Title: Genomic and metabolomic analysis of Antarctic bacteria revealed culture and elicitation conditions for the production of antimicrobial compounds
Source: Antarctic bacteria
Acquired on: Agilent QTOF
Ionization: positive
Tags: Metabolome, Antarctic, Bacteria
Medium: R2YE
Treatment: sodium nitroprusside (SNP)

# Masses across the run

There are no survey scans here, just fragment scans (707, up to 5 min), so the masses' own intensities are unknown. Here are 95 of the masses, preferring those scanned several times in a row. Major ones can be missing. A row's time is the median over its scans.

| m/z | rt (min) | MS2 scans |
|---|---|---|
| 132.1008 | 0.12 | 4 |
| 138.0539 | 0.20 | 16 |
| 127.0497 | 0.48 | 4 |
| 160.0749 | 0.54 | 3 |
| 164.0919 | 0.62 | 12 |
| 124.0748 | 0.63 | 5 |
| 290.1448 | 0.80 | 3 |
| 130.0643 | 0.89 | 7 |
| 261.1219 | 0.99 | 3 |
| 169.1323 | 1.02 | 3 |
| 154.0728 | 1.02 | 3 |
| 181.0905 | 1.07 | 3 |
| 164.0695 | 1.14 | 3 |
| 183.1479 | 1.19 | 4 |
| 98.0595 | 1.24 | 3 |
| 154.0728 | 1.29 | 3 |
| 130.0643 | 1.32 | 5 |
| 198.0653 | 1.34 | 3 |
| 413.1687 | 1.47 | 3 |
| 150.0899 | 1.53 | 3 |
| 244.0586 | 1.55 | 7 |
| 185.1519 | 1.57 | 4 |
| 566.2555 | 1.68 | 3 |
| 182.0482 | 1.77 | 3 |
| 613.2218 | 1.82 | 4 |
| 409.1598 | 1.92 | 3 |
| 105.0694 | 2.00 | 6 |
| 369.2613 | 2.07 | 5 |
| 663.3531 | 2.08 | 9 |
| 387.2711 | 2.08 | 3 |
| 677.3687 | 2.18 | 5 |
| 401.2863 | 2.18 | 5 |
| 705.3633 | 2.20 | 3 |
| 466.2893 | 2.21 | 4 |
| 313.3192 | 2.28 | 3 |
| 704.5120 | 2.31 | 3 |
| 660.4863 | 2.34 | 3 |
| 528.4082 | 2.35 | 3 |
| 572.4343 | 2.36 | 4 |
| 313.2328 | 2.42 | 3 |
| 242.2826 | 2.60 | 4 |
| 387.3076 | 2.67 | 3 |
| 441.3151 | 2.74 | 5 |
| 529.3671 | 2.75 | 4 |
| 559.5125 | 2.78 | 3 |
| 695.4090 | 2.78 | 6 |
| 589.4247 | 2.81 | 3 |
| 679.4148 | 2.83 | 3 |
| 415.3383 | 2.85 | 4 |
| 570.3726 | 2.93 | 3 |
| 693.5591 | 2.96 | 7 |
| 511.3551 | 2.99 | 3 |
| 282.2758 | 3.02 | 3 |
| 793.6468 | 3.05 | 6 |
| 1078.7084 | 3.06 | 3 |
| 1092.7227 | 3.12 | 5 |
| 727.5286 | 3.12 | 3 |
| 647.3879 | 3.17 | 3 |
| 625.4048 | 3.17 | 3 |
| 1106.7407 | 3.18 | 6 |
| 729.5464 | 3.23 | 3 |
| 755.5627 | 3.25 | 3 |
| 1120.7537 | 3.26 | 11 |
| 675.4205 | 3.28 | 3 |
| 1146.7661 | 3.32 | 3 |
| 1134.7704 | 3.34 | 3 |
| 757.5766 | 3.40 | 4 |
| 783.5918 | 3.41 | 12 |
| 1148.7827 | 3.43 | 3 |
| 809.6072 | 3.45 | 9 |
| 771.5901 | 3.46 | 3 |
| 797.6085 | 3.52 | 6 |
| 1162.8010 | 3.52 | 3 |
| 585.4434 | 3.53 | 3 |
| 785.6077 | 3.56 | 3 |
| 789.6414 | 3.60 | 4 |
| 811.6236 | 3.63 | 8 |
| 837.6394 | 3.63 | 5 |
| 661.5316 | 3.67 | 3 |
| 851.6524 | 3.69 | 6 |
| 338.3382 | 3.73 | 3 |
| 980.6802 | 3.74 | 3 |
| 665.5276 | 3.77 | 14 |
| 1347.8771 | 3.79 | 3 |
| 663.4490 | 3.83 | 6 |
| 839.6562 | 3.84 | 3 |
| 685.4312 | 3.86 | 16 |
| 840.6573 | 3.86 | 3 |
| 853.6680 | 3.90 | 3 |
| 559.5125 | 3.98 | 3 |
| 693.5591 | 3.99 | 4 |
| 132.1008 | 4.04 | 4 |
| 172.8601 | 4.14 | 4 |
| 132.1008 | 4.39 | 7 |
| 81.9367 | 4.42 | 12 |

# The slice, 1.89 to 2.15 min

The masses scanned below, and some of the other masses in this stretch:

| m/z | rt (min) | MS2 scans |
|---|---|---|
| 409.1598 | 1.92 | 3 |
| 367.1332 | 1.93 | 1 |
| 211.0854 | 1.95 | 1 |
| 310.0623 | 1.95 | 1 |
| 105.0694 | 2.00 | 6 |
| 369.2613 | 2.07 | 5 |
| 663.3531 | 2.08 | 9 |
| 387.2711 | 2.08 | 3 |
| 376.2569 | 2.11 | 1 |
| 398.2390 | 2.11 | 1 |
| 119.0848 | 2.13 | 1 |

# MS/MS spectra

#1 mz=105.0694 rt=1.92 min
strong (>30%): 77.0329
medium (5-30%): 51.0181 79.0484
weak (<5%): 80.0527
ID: Tentative composition C8H9+. This scan alone may not settle the call. Some main peaks are unassigned, so the spectrum may be mixed.

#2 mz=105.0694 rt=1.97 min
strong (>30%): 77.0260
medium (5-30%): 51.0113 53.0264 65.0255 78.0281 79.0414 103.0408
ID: Tentative composition C8H9+. This scan alone may not settle the call. Some main peaks are unassigned, so the spectrum may be mixed.

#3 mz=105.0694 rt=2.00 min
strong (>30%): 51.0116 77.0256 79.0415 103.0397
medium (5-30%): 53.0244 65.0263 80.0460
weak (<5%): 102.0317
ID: Ion formula C8H9+; adduct and structure open. This scan alone may not settle the call. Some main peaks are unassigned, so the spectrum may be mixed.

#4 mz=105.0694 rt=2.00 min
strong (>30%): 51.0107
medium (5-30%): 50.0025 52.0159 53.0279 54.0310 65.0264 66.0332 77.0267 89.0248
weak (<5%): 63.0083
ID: Tentative composition C8H9+. Some main peaks are unassigned, so the spectrum may be mixed.

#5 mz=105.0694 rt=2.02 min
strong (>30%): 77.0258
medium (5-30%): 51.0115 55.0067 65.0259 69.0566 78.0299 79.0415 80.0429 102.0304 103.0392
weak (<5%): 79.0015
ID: Ion formula C8H9+; adduct and structure open. This scan alone may not settle the call. Some main peaks are unassigned, so the spectrum may be mixed.

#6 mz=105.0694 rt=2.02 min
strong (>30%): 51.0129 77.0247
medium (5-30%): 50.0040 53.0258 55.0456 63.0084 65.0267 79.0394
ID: Tentative composition C8H9+. Some main peaks are unassigned, so the spectrum may be mixed.

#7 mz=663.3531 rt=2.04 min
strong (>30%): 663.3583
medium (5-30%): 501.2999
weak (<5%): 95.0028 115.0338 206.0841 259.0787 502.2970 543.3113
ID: Tentative composition C31H52N4NaO10+. Another ion of the same compound would help confirm this. (p = 0.58)

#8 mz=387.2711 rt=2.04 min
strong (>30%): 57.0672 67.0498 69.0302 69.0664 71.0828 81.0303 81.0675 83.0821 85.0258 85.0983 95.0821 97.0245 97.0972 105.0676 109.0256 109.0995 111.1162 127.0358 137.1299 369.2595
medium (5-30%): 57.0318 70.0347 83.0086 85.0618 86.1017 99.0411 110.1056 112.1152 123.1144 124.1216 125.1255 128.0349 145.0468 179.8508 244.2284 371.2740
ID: Tentative composition C21H39O6+. This scan alone may not settle the call. Some main peaks are unassigned, so the spectrum may be mixed.

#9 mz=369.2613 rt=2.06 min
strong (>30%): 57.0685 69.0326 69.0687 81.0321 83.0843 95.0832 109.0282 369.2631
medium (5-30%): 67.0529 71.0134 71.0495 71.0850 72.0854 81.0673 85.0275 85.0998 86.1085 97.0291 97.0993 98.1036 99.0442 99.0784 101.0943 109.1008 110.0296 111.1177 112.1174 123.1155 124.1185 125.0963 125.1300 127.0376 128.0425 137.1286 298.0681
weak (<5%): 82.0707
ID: Tentative formulas, best first: C21H37O5+ 0.64. The first would be C21H36O5 as [M+H]+. Assuming C21H37O5+: assigned product ions: 127.0376 C6H7O3+, 125.0963 C8H13O+, 123.1155 C9H15+, 111.1177 C8H15+, 109.1008 C8H13+, 109.0282 C6H5O2+, 101.0943 C6H13O+, 99.0442 C5H7O2+, 97.0993 C7H13+, 97.0291 C5H5O2+, 85.0998 C6H13+, 85.0275 C4H5O2+, 83.0843 C6H11+, 81.0321 C5H5O+, 71.0850 C5H11+, 71.0495 C4H7O+, 71.0134 C3H3O2+, 69.0687 C5H9+, 69.0326 C4H5O+, 67.0529 C5H7+, 57.0685 C4H9+. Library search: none.

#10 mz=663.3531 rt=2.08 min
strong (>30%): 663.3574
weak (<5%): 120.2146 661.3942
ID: Tentative composition C31H52N4NaO10+. Another ion of the same compound would help confirm this.

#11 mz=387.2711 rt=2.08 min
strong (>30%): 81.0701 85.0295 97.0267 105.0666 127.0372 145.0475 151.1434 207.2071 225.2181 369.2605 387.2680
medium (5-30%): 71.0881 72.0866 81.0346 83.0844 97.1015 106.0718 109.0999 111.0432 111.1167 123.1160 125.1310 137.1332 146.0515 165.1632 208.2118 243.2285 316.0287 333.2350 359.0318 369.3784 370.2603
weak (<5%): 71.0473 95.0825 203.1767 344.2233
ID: Tentative composition C21H39O6+. This scan alone may not settle the call. (p = 0.71).
Peaks:
m/z 369.2605 C21H37O5+ (loss of H2O)
m/z 203.1767 C15H23+
m/z 165.1632 C12H21+
m/z 145.0475 C6H9O4+
m/z 137.1332 C10H17+
m/z 127.0372 C6H7O3+
m/z 125.1310 C9H17+
m/z 123.1160 C9H15+
m/z 111.1167 C8H15+
m/z 111.0432 C6H7O2+
m/z 109.0999 C8H13+
m/z 97.1015 C7H13+
m/z 97.0267 C5H5O2+
m/z 85.0295 C4H5O2+
m/z 83.0844 C6H11+
m/z 81.0701 C6H9+
m/z 81.0346 C5H5O+
m/z 71.0473 C4H7O+

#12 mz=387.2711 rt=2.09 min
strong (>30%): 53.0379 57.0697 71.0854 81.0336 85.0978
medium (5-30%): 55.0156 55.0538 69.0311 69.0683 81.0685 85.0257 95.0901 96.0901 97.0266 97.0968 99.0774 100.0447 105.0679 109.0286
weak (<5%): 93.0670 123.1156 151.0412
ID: Tentative composition C21H39O6+. Another ion of the same compound would help confirm this. (p = 0.82).
Peaks:
m/z 123.1156 C9H15+
m/z 109.0286 C6H5O2+
m/z 105.0679 C8H9+
m/z 97.0266 C5H5O2+
m/z 81.0685 C6H9+
m/z 81.0336 C5H5O+
m/z 71.0854 C5H11+
m/z 69.0683 C5H9+
m/z 57.0697 C4H9+
m/z 55.0538 C4H7+
m/z 53.0379 C4H5+

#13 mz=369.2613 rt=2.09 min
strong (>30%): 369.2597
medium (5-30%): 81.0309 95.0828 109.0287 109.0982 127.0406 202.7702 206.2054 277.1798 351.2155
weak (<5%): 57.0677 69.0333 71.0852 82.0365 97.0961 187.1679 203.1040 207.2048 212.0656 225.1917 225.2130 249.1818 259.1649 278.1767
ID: Ion formula C21H37O5+; adduct and structure open. This scan alone may not settle the call.

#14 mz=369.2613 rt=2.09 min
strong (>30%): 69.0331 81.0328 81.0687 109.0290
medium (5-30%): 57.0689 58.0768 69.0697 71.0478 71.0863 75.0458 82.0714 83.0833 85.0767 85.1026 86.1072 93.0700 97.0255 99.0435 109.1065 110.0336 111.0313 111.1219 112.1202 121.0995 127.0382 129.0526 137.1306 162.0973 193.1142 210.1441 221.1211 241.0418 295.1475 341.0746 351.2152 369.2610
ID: Tentative composition C21H37O5+. (p = 0.59).
Peaks:
m/z 369.2610 precursor
m/z 137.1306 C10H17+
m/z 129.0526 C6H9O3+
m/z 127.0382 C6H7O3+
m/z 121.0995 C9H13+
m/z 109.0290 C6H5O2+
m/z 99.0435 C5H7O2+
m/z 93.0700 C7H9+
m/z 81.0687 C6H9+
m/z 81.0328 C5H5O+
m/z 71.0863 C5H11+
m/z 71.0478 C4H7O+
m/z 69.0697 C5H9+
m/z 69.0331 C4H5O+
m/z 57.0689 C4H9+

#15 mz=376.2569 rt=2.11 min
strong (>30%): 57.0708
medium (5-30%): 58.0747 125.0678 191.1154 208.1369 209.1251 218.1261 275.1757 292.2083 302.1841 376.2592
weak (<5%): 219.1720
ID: Tentatively CC(C)(C)C(=O)Nc1cc(NC(=O)C(C)(C)C)cc(NC(=O)C(C)(C)C)c1 (C21H33N3O3, [M+H]+). (p = 0.62).
Peaks:
m/z 376.2592 precursor
m/z 302.1841 C17H24N3O2+ (loss of C4H10O)
m/z 275.1757 C16H23N2O2+
m/z 218.1261 C12H16N3O+
m/z 191.1154 C11H15N2O+
m/z 57.0708 C4H9+
Ranked candidates for C21H33N3O3 [M+H]+:
CC(C)(C)C(=O)Nc1cc(NC(=O)C(C)(C)C)cc(NC(=O)C(C)(C)C)c1 (62%)
CC(C)CC(=O)Nc1cc(NC(=O)C(C)(C)C)cc(NC(=O)C(C)(C)C)c1 (7%)
CC(C)(C)C(=O)Nc1cccc(NC(=O)C(C)(C)C)c1NC(=O)C(C)(C)C (3%)
CC(C)(C)C(=O)Nc1ccc(NC(=O)C(C)(C)C)c(NC(=O)C(C)(C)C)c1 (3%)
none of these (25%)

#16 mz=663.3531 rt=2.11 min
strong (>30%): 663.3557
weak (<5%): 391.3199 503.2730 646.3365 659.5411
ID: Tentative composition C31H52N4NaO10+. Another ion of the same compound would help confirm this. (p = 0.62)

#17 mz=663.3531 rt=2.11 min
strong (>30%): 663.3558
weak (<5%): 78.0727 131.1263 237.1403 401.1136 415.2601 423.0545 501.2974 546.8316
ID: Tentative composition C31H52N4NaO10+. Another ion of the same compound would help confirm this.

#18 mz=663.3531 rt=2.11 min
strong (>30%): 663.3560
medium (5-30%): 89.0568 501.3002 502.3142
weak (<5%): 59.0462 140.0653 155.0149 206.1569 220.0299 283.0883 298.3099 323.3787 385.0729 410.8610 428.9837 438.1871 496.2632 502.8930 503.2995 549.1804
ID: Tentative composition C31H52N4NaO10+. Another ion of the same compound would help confirm this. (p = 0.55).
Peaks:
m/z 663.3560 precursor
m/z 298.3099 C19H40NO+

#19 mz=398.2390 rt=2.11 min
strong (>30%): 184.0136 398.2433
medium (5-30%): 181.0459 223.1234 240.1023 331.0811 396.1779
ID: Comes out with scan 15, and together they fit one molecule, C21H33N3O3, as [M+H]+ there and [M+Na]+ here. That would make the ion C21H33N3NaO3+.

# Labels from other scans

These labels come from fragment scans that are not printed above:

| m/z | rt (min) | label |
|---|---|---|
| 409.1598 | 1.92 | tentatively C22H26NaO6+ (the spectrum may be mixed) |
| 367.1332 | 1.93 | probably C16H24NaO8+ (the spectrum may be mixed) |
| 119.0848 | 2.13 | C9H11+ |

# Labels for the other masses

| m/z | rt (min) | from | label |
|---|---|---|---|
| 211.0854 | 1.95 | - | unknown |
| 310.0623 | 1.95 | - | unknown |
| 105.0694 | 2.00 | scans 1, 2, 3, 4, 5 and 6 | tentatively C8H9+ (the spectrum may be mixed) |
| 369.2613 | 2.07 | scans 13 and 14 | probably C21H37O5+ |
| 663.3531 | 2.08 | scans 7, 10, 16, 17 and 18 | tentatively C31H52N4NaO10+ |
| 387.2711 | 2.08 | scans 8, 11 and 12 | tentatively C21H39O6+ (the spectrum may be mixed) |
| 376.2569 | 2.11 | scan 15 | tentatively CC(C)(C)C(=O)Nc1cc(NC(=O)C(C)(C)C)cc(NC(=O)C(C)(C)C)c1, C21H33N3O3 [M+H]+, usually a lab contaminant |
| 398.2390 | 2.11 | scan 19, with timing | probably [M+Na]+ of the molecule that gives 376.2569 (C21H33N3O3), usually a lab contaminant |

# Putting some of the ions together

- At 2.11 min, 2 masses probably come from one molecule, tentatively CC(C)(C)C(=O)Nc1cc(NC(=O)C(C)(C)C)cc(NC(=O)C(C)(C)C)c1 (C21H33N3O3), usually a lab contaminant: 376.2569 [M+H]+ and 398.2390 [M+Na]+.